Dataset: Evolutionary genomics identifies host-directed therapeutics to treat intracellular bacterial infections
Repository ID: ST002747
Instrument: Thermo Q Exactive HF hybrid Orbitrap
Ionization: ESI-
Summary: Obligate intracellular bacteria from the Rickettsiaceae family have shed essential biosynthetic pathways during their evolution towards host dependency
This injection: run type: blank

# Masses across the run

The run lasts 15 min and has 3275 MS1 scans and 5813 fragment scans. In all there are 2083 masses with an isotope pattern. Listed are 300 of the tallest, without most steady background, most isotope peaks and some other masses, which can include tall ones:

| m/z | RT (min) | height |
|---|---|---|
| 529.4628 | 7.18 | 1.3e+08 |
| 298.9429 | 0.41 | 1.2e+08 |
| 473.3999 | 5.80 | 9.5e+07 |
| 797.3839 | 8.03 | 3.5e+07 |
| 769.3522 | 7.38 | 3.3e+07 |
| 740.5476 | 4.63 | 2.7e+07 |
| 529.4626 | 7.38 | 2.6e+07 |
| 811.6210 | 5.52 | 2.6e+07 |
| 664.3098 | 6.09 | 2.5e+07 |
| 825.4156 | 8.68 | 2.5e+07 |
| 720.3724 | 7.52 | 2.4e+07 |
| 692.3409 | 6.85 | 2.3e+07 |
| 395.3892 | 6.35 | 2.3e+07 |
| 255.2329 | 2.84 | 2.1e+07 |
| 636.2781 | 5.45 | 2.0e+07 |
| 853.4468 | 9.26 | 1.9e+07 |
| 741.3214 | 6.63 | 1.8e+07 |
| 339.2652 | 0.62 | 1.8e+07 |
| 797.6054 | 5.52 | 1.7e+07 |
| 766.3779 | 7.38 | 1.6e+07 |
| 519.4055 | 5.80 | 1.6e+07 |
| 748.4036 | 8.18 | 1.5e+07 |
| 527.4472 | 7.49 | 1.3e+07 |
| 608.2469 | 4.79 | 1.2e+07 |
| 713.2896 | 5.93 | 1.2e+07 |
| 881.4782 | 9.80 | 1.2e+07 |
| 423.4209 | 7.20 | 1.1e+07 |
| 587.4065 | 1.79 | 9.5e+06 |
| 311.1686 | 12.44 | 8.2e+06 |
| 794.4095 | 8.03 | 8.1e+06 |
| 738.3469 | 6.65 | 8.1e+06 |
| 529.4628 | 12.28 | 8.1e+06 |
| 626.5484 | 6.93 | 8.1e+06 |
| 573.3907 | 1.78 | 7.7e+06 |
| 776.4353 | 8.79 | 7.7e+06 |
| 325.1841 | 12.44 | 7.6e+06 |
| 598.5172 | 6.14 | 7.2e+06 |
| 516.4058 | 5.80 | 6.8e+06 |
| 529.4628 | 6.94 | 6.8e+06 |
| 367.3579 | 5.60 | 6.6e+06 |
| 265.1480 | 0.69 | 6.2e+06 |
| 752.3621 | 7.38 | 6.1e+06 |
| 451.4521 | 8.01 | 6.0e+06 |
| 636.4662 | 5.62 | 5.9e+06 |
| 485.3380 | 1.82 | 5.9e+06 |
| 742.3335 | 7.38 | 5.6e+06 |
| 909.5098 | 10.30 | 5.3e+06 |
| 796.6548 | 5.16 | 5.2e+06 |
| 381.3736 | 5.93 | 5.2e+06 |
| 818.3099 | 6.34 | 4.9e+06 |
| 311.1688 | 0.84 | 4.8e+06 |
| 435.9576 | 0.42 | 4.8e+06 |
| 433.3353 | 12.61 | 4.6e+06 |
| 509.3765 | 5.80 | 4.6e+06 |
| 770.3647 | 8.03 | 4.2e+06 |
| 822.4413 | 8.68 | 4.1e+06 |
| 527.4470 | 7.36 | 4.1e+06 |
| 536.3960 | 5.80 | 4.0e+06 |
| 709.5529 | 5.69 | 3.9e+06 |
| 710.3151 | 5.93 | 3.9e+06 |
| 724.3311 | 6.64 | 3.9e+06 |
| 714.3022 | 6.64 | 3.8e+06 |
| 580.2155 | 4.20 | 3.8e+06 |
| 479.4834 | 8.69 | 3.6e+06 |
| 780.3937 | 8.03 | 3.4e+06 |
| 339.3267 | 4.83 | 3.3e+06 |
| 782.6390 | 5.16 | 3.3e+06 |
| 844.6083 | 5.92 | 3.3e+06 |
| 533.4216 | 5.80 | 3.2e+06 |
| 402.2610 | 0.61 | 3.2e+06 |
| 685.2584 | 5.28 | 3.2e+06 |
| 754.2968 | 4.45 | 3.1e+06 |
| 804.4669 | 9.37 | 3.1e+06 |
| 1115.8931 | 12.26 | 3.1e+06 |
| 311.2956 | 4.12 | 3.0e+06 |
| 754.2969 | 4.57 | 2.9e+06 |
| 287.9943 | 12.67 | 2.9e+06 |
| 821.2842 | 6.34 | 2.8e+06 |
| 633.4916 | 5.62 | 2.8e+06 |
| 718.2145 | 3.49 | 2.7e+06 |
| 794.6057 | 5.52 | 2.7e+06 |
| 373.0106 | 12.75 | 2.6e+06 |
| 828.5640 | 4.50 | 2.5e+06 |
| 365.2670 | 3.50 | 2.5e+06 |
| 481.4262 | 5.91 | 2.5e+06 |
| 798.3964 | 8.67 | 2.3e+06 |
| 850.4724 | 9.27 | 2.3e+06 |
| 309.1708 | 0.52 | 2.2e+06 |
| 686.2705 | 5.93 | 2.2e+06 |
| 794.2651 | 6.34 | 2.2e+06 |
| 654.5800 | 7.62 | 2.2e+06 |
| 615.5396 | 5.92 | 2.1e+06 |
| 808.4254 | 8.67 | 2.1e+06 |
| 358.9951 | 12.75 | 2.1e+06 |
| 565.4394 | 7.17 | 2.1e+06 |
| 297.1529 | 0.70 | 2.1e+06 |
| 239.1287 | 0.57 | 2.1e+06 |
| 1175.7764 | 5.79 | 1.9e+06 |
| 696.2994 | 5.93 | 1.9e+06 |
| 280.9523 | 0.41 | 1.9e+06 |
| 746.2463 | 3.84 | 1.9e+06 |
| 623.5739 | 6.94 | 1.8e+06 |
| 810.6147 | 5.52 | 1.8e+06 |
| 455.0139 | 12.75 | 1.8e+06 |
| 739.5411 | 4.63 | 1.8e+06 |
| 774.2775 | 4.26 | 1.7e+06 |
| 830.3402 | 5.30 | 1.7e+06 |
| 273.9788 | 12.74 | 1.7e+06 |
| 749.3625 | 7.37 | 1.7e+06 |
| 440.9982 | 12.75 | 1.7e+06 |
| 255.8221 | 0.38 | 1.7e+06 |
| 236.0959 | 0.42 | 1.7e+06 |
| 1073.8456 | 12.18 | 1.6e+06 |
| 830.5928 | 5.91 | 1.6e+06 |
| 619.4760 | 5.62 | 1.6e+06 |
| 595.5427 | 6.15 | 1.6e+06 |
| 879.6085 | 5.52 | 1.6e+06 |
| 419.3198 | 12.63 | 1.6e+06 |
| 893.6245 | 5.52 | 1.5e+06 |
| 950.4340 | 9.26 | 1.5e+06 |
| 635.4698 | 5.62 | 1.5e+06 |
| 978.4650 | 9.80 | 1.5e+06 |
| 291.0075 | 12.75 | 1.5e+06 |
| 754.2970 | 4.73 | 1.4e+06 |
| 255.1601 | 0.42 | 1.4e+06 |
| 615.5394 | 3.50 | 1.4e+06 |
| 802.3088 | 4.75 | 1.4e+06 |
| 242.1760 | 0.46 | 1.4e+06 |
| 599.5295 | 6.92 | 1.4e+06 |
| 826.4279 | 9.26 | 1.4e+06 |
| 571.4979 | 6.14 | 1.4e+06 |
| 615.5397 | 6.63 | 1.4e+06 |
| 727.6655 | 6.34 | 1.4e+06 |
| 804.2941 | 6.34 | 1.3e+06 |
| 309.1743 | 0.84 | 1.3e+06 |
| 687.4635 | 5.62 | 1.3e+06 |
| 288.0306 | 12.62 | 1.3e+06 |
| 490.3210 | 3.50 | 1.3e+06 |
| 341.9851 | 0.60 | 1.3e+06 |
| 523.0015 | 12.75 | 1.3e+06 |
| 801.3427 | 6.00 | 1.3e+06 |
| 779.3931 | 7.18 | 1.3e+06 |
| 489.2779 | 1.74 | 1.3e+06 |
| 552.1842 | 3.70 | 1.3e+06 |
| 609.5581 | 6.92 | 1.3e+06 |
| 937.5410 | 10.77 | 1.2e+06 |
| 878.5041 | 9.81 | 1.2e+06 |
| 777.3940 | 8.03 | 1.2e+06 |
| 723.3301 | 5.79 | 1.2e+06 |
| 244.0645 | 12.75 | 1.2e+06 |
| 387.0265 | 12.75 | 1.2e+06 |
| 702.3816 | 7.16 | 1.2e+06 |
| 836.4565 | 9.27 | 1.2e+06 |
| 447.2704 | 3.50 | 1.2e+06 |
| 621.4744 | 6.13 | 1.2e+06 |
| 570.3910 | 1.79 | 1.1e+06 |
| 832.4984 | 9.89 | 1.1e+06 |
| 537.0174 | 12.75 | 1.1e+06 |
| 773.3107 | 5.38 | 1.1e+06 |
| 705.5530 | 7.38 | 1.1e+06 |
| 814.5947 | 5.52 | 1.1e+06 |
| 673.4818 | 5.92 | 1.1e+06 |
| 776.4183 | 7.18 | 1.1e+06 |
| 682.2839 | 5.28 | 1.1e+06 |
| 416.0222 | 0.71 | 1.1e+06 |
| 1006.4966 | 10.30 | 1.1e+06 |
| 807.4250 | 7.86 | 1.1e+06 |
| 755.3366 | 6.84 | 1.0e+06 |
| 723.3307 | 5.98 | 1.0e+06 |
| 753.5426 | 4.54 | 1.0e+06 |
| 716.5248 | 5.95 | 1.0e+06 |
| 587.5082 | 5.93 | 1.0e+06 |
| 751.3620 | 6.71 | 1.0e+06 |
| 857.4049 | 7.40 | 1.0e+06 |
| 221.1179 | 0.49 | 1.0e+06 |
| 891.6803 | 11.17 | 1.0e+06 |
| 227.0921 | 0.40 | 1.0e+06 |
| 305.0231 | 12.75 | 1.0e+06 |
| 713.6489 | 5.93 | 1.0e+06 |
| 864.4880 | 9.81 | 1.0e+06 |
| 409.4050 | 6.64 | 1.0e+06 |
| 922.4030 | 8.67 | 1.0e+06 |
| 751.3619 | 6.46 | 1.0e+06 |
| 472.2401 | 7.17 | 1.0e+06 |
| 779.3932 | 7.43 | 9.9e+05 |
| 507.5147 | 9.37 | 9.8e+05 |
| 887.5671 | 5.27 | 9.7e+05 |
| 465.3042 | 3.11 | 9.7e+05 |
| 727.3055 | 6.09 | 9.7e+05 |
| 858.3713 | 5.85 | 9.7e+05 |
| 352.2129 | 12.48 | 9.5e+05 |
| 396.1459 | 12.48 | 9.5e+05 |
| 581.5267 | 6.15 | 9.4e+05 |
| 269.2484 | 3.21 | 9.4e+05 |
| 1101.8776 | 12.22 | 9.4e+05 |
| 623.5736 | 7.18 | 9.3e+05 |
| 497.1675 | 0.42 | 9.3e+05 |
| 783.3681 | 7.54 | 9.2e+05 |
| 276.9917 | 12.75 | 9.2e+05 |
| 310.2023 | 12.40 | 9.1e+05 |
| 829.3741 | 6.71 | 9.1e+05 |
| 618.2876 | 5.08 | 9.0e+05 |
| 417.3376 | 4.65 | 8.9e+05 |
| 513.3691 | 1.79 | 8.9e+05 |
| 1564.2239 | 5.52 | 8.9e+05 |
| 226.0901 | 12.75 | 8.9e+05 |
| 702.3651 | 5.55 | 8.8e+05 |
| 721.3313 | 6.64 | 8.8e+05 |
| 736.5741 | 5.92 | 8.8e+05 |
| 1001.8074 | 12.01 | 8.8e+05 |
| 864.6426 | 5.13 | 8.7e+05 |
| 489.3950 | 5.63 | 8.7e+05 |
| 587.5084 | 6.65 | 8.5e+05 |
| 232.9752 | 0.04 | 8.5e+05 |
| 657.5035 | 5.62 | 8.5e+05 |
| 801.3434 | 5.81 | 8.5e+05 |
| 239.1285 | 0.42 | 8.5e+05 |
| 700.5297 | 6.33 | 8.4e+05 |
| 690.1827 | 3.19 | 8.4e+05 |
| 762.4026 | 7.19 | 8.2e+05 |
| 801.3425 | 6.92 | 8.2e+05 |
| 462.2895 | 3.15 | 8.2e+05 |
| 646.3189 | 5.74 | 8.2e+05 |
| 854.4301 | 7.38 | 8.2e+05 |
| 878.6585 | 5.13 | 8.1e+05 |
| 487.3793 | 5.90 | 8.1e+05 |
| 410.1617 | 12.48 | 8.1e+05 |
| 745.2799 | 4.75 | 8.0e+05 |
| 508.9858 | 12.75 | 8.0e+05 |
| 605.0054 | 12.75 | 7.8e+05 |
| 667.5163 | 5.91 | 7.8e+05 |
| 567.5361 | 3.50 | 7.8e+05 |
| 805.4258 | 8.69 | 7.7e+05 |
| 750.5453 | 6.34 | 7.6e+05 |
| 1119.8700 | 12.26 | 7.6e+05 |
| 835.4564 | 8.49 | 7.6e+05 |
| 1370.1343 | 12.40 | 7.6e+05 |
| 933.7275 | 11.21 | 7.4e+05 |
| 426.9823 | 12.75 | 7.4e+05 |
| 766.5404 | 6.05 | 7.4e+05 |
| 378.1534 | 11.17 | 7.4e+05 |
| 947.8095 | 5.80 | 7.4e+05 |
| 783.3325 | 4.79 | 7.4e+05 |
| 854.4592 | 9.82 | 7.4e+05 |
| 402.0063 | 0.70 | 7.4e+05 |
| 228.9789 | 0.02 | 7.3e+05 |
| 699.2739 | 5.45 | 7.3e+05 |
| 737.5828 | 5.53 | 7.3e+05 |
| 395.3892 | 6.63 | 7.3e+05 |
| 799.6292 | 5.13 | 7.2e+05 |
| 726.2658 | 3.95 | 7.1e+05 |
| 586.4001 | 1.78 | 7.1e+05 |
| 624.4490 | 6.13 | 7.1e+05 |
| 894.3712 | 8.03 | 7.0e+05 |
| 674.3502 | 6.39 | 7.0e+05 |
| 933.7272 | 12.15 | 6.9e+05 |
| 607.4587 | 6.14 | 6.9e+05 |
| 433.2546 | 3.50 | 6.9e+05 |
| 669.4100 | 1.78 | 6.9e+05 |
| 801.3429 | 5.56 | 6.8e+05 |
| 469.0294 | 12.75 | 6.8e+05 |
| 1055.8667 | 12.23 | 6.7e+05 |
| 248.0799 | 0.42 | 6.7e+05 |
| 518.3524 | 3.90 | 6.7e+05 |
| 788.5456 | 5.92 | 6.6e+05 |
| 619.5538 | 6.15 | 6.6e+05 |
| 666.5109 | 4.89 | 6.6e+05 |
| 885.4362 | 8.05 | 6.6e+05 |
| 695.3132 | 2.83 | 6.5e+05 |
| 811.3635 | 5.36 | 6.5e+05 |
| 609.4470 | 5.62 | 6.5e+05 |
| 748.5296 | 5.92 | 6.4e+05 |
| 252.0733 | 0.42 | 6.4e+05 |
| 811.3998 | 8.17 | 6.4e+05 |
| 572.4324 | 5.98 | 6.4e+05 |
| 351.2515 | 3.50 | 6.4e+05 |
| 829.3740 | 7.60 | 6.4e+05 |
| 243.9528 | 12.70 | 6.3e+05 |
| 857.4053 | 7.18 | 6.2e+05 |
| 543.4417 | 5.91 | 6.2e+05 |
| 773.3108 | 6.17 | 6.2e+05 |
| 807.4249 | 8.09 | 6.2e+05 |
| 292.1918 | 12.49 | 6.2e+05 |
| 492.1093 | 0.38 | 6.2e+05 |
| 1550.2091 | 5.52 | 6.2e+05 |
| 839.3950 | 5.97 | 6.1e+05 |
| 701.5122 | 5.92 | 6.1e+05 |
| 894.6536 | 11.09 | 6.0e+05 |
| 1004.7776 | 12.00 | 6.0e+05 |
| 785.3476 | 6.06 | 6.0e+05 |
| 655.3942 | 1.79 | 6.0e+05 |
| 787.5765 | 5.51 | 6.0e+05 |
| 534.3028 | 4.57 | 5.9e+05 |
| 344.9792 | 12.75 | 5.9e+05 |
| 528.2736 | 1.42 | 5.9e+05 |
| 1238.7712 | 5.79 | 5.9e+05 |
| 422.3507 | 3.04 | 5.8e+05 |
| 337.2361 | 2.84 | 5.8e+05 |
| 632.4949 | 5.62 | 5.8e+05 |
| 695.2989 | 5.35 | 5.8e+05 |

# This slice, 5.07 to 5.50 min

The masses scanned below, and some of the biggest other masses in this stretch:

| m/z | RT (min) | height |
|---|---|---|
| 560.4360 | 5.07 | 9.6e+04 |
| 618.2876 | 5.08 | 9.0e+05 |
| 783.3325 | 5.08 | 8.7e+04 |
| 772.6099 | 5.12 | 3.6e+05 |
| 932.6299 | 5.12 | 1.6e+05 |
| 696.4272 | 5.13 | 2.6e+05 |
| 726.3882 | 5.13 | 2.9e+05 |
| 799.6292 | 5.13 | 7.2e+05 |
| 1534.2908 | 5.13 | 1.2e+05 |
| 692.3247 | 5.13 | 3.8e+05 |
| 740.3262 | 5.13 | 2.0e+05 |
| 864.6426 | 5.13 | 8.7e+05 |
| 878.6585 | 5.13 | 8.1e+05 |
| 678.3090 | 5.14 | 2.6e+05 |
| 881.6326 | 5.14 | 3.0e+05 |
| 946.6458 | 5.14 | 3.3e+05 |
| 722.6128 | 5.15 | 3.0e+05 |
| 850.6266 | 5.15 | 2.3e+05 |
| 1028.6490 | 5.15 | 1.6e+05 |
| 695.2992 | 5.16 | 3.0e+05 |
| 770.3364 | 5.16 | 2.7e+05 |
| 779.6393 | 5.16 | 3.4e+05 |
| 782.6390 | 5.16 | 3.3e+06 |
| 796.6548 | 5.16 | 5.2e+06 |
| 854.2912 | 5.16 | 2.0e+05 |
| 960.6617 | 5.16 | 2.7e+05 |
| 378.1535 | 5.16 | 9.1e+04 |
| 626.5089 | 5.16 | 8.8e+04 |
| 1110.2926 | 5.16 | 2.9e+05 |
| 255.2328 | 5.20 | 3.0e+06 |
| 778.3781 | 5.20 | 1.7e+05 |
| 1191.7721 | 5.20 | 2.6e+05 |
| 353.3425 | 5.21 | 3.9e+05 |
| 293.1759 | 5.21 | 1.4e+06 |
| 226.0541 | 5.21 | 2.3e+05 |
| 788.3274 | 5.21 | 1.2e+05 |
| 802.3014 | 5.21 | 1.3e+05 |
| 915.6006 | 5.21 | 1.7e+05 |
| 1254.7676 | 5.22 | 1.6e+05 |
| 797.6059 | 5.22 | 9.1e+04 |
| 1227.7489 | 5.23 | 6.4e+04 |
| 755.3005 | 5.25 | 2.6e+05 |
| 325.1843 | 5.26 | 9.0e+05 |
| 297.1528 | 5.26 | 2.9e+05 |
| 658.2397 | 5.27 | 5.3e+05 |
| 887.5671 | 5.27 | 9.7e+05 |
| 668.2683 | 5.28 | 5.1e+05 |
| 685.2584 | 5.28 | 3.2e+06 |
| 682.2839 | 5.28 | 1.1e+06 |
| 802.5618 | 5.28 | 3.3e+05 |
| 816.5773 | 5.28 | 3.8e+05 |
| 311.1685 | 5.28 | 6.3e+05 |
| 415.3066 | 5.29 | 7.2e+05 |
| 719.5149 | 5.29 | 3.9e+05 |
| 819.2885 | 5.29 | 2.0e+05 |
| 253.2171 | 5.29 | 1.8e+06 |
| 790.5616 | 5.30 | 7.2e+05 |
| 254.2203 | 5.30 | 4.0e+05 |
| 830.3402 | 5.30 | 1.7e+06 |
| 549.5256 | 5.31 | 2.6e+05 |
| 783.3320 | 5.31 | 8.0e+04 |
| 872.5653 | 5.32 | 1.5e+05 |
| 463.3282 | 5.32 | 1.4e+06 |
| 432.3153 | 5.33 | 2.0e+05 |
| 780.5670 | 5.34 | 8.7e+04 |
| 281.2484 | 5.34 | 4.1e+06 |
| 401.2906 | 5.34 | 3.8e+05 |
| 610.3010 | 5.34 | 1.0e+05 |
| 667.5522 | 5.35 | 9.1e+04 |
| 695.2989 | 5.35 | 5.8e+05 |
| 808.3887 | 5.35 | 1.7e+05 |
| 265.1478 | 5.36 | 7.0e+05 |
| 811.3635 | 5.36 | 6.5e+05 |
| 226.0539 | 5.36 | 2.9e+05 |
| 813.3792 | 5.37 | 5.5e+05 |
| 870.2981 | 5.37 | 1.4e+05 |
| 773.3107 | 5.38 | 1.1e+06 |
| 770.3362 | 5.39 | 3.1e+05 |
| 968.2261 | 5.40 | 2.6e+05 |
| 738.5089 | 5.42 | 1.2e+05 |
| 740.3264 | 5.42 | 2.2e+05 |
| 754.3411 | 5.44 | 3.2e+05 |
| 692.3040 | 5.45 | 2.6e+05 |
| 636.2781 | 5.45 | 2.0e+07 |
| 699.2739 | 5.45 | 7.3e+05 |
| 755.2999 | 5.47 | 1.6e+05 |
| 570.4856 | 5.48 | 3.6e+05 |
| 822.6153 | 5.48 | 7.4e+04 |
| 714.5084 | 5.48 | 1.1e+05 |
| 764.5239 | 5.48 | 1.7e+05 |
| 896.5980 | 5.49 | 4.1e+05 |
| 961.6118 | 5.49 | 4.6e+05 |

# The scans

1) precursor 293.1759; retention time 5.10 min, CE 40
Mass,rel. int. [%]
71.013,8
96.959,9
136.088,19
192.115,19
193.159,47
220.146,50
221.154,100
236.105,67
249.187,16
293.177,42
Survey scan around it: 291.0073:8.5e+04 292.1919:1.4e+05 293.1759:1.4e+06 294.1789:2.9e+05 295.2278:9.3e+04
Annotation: The ion is best explained as C17H25O4-.
Annotated peaks: 71.013 C3H3O2-; 136.088 C9H12O-•; 192.115 C12H16O2-•; 193.159 C13H21O-; 220.146 C14H20O2-•; 221.154 C14H21O2- (loss of C3H4O2); 236.105 C13H16O4-•; 249.187 C16H25O2- (loss of CO2); 293.177 C17H25O4- (precursor)

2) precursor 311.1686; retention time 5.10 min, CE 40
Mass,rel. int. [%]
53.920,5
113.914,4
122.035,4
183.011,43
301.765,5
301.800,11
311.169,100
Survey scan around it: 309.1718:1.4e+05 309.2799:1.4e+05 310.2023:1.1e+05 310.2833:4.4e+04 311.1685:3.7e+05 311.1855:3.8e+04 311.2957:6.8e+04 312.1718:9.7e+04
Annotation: Likely formula C17H28O3S ([M-H]-, ion C17H27O3S-). Confidence 0.93. Class: Benzene and substituted derivatives. This scan alone may not settle the call.
Annotated peaks: 183.011 C8H7O3S-; 311.169 C17H27O3S- (precursor)
Candidates for C17H28O3S [M-H]-, with the chance of each: 4-undecan-3-ylbenzenesulfonic acid, CCCCCCCCC(CC)c1ccc(S(=O)(=O)O)cc1 (12%); 4-undecan-6-ylbenzenesulfonic acid, CCCCCC(CCCCC)c1ccc(S(=O)(=O)O)cc1 (10%); C11-LAS, CCCCCCC(CCCC)c1ccc(S(=O)(=O)O)cc1 (6%); 4-undecan-2-ylbenzenesulfonic acid, CCCCCCCCCC(C)c1ccc(S(=O)(=O)O)cc1 (6%); other (66%)

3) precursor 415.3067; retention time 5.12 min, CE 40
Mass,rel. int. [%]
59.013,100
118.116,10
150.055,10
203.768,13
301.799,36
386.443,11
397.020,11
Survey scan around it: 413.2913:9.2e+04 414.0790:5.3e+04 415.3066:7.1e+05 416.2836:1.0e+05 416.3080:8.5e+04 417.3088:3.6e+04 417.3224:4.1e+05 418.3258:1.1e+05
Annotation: Tentative composition C23H43O6-. This scan alone may not settle the call.

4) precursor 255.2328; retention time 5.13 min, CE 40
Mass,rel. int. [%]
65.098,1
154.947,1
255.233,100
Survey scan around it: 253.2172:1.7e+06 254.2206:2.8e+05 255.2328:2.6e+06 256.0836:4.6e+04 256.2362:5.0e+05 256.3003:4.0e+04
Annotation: Tentative composition C16H31O2-. This scan alone may not settle the call.

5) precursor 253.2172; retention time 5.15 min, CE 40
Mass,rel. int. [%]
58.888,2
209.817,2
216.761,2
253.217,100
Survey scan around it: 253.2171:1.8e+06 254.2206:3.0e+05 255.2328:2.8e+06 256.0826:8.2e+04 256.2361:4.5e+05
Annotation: Tentative composition C16H29O2-.

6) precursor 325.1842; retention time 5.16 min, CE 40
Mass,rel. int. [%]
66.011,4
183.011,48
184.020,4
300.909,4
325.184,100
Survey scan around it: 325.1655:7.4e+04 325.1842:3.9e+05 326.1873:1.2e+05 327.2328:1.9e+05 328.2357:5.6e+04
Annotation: Tentative composition C18H29O3S-.

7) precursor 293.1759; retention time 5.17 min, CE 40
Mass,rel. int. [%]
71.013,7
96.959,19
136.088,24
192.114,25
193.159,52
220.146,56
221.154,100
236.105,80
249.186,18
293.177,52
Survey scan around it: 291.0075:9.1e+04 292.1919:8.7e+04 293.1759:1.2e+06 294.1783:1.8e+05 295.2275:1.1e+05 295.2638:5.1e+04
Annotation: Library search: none. No formula scored well. Neutral losses: CO2 to 249.186.

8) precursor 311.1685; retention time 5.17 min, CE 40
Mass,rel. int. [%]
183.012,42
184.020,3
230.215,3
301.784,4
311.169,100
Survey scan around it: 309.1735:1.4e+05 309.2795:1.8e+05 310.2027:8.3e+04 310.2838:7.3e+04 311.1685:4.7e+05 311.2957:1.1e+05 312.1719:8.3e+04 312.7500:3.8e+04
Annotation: Likely formula C17H28O3S ([M-H]-, ion C17H27O3S-). Confidence 0.71.
Annotated peaks: 183.012 C8H7O3S-; 311.169 C17H27O3S- (precursor)
Candidates for C17H28O3S [M-H]-, with the chance of each: 4-undecan-3-ylbenzenesulfonic acid, CCCCCCCCC(CC)c1ccc(S(=O)(=O)O)cc1 (25%); 4-undecylbenzenesulfonic acid, CCCCCCCCCCCc1ccc(S(=O)(=O)O)cc1 (10%); C11-LAS, CCCCCCC(CCCC)c1ccc(S(=O)(=O)O)cc1 (4%); other (61%)

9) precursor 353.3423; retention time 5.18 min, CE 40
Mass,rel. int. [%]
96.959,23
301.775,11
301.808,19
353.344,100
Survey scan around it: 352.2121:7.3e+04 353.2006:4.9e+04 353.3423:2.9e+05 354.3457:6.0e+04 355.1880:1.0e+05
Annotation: Tentative composition C23H45O2-.

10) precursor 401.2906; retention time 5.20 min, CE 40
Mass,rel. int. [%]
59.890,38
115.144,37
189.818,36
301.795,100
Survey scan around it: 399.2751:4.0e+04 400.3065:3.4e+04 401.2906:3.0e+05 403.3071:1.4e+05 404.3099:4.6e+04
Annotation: Tentative composition C22H41O6-. Some main peaks are unassigned, so the spectrum may be mixed.

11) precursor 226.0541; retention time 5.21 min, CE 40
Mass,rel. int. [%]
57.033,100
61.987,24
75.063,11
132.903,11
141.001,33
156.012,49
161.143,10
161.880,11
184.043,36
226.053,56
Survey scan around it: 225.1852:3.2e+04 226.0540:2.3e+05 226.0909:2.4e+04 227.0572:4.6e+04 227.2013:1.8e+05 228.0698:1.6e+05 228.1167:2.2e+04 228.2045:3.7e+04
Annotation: The ion is C10H12NO3S-. This scan alone may not settle the call.

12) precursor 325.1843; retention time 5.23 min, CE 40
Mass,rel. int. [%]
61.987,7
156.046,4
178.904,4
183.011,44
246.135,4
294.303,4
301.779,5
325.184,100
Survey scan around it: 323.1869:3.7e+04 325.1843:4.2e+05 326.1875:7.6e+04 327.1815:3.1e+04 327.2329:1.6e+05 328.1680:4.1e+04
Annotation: Tentative composition C18H29O3S-. Confidence 0.78. Class: Benzene and substituted derivatives.
Annotated peaks: 183.011 C8H7O3S-; 325.184 C18H29O3S- (precursor)

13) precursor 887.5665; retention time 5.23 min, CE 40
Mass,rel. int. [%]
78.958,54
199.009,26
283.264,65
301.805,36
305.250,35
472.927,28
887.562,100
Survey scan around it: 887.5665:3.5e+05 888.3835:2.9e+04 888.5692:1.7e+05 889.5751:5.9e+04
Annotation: Tentatively the lipid PI 38:3 (C47H85O13P, [M-H]-). Confidence 0.69.
Annotated peaks: 283.264 C18H35O2-; 305.250 C20H33O2-; 887.562 C47H84O13P- (precursor)

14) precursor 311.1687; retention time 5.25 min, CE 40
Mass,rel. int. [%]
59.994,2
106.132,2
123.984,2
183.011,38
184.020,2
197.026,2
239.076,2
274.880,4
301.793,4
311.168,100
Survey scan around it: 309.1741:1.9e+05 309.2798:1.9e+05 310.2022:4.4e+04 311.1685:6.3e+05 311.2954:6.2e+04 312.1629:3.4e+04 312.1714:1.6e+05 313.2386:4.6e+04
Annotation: Tentative composition C17H27O3S-. This scan alone may not settle the call. Confidence 0.70.
Annotated peaks: 183.011 C8H7O3S-; 311.168 C17H27O3S- (precursor)
Candidates for C17H28O3S [M-H]-, with the chance of each: 4-undecan-3-ylbenzenesulfonic acid, CCCCCCCCC(CC)c1ccc(S(=O)(=O)O)cc1 (16%); 4-undecylbenzenesulfonic acid, CCCCCCCCCCCc1ccc(S(=O)(=O)O)cc1 (6%); other (78%)

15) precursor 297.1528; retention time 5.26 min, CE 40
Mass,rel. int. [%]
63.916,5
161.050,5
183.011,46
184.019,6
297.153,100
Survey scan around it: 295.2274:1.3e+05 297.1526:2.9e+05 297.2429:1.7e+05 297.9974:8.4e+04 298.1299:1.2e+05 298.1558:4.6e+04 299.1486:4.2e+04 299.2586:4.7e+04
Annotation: Tentative composition C16H25O3S-. Confidence 0.62.
Annotated peaks: 183.011 C8H7O3S-; 184.019 C8H8O3S-•; 297.153 C16H25O3S- (precursor)
Candidates for C16H26O3S [M-H]-, with the chance of each: 4-decan-3-ylbenzenesulfonic acid, CCCCCCCC(CC)c1ccc(S(=O)(=O)O)cc1 (18%); 4-decylbenzenesulfonic acid, CCCCCCCCCCc1ccc(S(=O)(=O)O)cc1 (4%); other (78%)

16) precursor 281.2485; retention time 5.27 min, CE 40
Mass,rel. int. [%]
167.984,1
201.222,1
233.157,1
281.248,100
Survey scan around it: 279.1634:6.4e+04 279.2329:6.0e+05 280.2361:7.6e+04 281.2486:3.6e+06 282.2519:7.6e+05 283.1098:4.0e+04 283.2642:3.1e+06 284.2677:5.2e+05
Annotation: The ion is C18H33O2-.

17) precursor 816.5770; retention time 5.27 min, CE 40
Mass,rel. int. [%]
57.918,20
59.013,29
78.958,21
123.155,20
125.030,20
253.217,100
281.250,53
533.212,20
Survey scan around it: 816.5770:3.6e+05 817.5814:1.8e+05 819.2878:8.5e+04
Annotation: Likely formula C42H80NO8P ([M+CH3COO]-, ion C44H83NO10P-). Confidence 0.93. Class: Glycerophospholipids. This scan alone may not settle the call.
Annotated peaks: 253.217 C16H29O2-; 281.250 C18H33O2-

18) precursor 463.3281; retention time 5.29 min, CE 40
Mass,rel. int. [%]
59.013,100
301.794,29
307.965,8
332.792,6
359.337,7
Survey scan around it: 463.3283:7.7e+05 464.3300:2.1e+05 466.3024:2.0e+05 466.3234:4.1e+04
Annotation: Tentative composition C24H47O8-.

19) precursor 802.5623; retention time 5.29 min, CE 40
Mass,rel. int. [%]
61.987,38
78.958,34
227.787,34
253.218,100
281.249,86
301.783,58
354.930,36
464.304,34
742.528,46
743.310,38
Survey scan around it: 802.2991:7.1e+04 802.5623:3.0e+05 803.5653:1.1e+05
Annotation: Comes out with scan 17, and together they fit one molecule, C42H80NO8P, as [M+CH3COO]- there and [M+HCOO]- here. So this ion is probably C43H81NO10P-.

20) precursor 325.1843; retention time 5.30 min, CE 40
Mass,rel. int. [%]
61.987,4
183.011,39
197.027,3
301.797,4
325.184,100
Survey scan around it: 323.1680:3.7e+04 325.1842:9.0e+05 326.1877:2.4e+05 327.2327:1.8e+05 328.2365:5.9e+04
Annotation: The ion is C18H29O3S-. Confidence 0.98. Class: Benzene and substituted derivatives. This scan alone may not settle the call.
Annotated peaks: 183.011 C8H7O3S-; 197.027 C9H9O3S-; 325.184 C18H29O3S- (precursor)

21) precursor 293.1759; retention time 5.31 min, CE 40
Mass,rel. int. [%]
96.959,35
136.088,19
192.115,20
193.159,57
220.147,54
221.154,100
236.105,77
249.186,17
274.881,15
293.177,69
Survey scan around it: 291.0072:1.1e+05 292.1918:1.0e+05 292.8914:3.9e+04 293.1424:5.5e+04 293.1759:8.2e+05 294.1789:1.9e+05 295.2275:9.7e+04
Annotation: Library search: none. No formula scored well. Neutral losses: CO2 to 249.186.

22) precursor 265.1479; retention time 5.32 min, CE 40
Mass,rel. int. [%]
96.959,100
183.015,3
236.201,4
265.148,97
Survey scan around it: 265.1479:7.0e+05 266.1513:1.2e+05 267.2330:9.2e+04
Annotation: Tentative composition C12H25O4S-. This scan alone may not settle the call.

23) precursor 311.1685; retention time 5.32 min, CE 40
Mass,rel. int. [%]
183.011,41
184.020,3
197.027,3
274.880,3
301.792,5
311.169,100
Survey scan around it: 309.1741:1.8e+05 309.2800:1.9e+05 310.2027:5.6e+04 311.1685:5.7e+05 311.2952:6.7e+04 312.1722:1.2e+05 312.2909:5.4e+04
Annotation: Likely formula C17H28O3S ([M-H]-, ion C17H27O3S-). Confidence 0.97. Class: Benzene and substituted derivatives.
Annotated peaks: 183.011 C8H7O3S-; 197.027 C9H9O3S-; 311.169 C17H27O3S- (precursor)
Candidates for C17H28O3S [M-H]-, with the chance of each: 4-undecan-3-ylbenzenesulfonic acid, CCCCCCCCC(CC)c1ccc(S(=O)(=O)O)cc1 (13%); 4-undecan-6-ylbenzenesulfonic acid, CCCCCC(CCCCC)c1ccc(S(=O)(=O)O)cc1 (11%); C11-LAS, CCCCCCC(CCCC)c1ccc(S(=O)(=O)O)cc1 (7%); 4-undecan-2-ylbenzenesulfonic acid, CCCCCCCCCC(C)c1ccc(S(=O)(=O)O)cc1 (7%); other (62%)

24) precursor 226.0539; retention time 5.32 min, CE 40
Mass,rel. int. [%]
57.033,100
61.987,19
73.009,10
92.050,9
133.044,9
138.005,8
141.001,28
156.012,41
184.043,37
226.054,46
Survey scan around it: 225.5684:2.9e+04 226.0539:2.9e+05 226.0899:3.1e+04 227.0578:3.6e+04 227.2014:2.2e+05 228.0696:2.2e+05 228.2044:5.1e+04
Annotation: The ion is C10H12NO3S-. This scan alone may not settle the call.

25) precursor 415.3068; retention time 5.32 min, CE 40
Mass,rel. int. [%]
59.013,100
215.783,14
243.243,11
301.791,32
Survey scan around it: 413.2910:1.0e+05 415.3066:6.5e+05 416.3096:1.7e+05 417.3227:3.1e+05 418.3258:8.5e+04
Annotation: Tentative composition C23H43O6-.

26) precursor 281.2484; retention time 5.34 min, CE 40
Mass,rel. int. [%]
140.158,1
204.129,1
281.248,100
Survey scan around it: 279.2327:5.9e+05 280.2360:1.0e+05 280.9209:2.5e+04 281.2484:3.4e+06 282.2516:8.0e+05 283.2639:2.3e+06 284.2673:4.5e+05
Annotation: Tentative composition C18H33O2-. This scan alone may not settle the call.

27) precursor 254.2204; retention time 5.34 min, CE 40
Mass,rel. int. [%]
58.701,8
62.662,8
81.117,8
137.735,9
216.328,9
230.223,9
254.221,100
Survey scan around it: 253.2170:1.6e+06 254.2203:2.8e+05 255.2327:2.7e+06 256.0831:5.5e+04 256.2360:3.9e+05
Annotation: Tentative composition C16H29O2-. The selected precursor is its M+1 isotope peak.

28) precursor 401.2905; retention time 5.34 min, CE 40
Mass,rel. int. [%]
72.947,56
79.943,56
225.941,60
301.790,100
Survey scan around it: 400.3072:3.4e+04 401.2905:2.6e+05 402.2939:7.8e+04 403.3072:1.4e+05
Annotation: Tentative composition C22H41O6-. This scan alone may not settle the call. Some main peaks are unassigned, so the spectrum may be mixed.

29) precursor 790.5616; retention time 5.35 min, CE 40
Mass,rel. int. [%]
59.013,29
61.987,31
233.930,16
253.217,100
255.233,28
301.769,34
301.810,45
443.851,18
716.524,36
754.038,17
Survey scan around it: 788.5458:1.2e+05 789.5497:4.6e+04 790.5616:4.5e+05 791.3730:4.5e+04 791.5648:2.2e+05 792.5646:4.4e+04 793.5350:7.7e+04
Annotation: PC 16:0_16:1, C40H78NO8P, [M+CH3COO]-; phosphatidylcholine by its class-specific fragments.
Annotated peaks: 253.217 C16H29O2-; 255.233 C16H31O2-; 716.524 C39H75NO8P- (loss of C3H6O2)

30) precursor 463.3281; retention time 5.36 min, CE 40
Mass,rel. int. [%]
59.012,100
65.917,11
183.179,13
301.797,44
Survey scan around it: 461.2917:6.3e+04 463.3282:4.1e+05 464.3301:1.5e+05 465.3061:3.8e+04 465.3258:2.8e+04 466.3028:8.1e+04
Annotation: Tentative composition C24H47O8-.

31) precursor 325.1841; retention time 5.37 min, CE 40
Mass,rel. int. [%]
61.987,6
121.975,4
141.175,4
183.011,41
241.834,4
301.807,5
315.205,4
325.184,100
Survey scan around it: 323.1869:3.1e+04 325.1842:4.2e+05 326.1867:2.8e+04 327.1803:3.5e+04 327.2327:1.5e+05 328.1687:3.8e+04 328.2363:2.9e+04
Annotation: Tentative composition C18H29O3S-. Confidence 0.66. Class: Benzene and substituted derivatives.
Annotated peaks: 183.011 C8H7O3S-; 325.184 C18H29O3S- (precursor)

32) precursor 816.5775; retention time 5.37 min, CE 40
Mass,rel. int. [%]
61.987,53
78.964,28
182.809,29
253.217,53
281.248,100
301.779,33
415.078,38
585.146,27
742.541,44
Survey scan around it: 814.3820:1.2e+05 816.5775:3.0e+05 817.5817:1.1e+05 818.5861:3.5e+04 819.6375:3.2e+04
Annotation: phosphatidylcholine; PC 16:1_18:1; C42H80NO8P; [M+CH3COO]-.
Annotated peaks: 253.217 C16H29O2-; 281.248 C18H33O2-; 742.541 C41H77NO8P- (loss of C3H6O2)

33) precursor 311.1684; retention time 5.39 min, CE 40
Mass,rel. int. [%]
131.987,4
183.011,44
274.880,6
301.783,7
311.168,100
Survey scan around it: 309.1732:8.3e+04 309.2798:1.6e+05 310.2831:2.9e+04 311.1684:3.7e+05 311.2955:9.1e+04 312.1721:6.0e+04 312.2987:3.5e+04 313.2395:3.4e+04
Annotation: Likely formula C17H28O3S ([M-H]-, ion C17H27O3S-). Confidence 0.71.
Annotated peaks: 183.011 C8H7O3S-; 311.168 C17H27O3S- (precursor)
Candidates for C17H28O3S [M-H]-, with the chance of each: C11-LAS, CCCCCCC(CCCC)c1ccc(S(=O)(=O)O)cc1 (19%); 4-undecan-3-ylbenzenesulfonic acid, CCCCCCCCC(CC)c1ccc(S(=O)(=O)O)cc1 (10%); 4-undecylbenzenesulfonic acid, CCCCCCCCCCCc1ccc(S(=O)(=O)O)cc1 (5%); other (66%)

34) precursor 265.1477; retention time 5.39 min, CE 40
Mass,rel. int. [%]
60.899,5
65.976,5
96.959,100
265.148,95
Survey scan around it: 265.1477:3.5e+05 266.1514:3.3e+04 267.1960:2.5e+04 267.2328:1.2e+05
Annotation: Tentative composition C12H25O4S-. This scan alone may not settle the call.

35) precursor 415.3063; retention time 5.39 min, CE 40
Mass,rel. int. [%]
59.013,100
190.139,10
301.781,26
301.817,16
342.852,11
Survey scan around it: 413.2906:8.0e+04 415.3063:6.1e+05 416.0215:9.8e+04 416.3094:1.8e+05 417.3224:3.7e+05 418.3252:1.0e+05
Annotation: Tentative composition C23H43O6-. This scan alone may not settle the call.

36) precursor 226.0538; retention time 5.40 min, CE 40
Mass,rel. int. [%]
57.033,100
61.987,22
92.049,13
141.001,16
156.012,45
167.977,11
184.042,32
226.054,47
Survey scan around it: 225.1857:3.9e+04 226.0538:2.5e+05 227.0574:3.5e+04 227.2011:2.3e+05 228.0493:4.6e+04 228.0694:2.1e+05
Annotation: The ion is C10H12NO3S-. This scan alone may not settle the call.

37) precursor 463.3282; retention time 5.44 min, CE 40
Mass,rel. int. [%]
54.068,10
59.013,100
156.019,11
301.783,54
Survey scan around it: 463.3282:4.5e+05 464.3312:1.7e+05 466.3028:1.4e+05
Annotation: Tentative composition C24H47O8-. This scan alone may not settle the call.

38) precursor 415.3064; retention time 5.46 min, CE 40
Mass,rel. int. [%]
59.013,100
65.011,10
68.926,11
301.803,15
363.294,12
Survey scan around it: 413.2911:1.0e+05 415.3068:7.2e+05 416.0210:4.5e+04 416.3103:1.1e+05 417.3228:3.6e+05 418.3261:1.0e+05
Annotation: Tentative composition C23H43O6-.

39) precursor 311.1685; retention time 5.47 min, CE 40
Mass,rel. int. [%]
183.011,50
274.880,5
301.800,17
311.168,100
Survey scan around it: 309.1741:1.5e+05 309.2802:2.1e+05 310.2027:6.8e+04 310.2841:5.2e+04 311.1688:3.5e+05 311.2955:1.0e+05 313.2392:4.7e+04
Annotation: The ion is C17H27O3S-. This scan alone may not settle the call.

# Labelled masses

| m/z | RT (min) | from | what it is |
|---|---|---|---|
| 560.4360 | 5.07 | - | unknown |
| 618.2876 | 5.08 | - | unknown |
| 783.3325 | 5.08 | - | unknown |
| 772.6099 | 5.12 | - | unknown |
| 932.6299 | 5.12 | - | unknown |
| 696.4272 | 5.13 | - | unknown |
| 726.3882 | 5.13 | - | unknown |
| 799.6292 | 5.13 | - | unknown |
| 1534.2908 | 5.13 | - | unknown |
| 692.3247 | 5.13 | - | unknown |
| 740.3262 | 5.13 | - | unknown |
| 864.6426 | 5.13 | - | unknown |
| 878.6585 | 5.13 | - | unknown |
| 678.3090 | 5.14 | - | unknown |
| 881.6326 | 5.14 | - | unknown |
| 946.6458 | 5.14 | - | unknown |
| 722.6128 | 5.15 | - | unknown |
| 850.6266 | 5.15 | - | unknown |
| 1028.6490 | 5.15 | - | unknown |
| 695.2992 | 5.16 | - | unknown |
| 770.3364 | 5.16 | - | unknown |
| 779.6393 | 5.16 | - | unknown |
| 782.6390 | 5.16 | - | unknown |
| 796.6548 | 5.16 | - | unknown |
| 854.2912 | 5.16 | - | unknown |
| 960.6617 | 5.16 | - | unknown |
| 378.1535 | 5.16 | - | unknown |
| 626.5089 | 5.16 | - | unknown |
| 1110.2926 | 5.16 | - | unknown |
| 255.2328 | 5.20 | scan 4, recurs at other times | tentatively C16H31O2- (perhaps background, or a peak's tail) |
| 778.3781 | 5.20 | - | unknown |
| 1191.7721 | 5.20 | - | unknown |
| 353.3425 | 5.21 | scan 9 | tentatively C23H45O2- |
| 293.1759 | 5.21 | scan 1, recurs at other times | C17H25O4- (perhaps background, or a peak's tail) |
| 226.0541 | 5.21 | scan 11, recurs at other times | probably C10H12NO3S- (perhaps background, or a peak's tail) |
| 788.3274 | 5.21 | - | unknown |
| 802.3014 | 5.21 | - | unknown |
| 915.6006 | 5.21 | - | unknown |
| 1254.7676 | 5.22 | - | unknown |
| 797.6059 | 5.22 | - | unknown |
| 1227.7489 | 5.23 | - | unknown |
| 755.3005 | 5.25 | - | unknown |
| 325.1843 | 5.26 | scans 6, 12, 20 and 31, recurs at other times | tentatively C18H29O3S- (perhaps background, or a peak's tail) |
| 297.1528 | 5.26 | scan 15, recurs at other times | tentatively C16H25O3S- (perhaps background, or a peak's tail) |
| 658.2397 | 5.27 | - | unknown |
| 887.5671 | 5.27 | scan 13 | tentatively PI 38:3, C47H85O13P [M-H]- |
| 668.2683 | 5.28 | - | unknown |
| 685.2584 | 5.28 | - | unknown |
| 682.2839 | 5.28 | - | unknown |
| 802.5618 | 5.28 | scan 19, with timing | probably [M+HCOO]- of the molecule that gives 816.5773 (PC 16:1_18:1) |
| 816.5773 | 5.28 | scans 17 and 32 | PC 16:1_18:1, C42H80NO8P [M+CH3COO]- |
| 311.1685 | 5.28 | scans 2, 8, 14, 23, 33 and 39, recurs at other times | probably C17H28O3S [M-H]- (perhaps background, or a peak's tail) |
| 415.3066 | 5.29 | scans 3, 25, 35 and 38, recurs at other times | tentatively C23H43O6- (perhaps background, or a peak's tail) |
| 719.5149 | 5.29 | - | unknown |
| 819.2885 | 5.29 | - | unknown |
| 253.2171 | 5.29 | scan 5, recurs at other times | tentatively C16H29O2- (perhaps background, or a peak's tail) |
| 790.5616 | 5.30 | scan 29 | PC 16:0_16:1, C40H78NO8P [M+CH3COO]- |
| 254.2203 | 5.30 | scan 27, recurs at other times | perhaps an isotope peak of C16H29O2- (perhaps background, or a peak's tail) |
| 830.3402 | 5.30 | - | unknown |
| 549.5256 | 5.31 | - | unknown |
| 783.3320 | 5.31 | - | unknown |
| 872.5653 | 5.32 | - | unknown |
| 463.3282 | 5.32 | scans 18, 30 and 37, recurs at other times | tentatively C24H47O8- (perhaps background, or a peak's tail) |
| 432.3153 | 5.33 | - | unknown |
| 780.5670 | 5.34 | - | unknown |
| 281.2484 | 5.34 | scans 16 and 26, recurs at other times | probably C18H33O2- (perhaps background, or a peak's tail) |
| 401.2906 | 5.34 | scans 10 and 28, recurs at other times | tentatively C22H41O6- (the spectrum may be mixed) (perhaps background, or a peak's tail) |
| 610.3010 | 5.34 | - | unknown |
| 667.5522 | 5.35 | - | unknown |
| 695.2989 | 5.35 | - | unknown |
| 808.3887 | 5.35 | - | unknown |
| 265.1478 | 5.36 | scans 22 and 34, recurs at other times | tentatively C12H25O4S- (perhaps background, or a peak's tail) |
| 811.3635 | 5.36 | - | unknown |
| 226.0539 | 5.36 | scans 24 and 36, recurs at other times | probably C10H12NO3S- (perhaps background, or a peak's tail) |
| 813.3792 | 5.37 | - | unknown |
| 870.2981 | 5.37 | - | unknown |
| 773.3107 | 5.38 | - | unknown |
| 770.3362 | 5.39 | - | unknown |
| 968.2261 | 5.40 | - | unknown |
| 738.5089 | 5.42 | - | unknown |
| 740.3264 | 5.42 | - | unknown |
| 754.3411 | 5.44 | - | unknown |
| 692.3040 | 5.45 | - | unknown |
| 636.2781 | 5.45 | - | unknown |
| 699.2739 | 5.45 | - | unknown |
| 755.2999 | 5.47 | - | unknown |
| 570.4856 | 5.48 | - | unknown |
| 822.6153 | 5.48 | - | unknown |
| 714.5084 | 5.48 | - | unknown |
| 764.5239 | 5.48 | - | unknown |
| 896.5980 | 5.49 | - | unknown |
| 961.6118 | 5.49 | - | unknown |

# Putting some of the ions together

- At 5.28 min, 2 masses probably come from one molecule, PC 16:1_18:1 (C42H80NO8P): 816.5773 [M+CH3COO]- and 802.5618 [M+HCOO]-.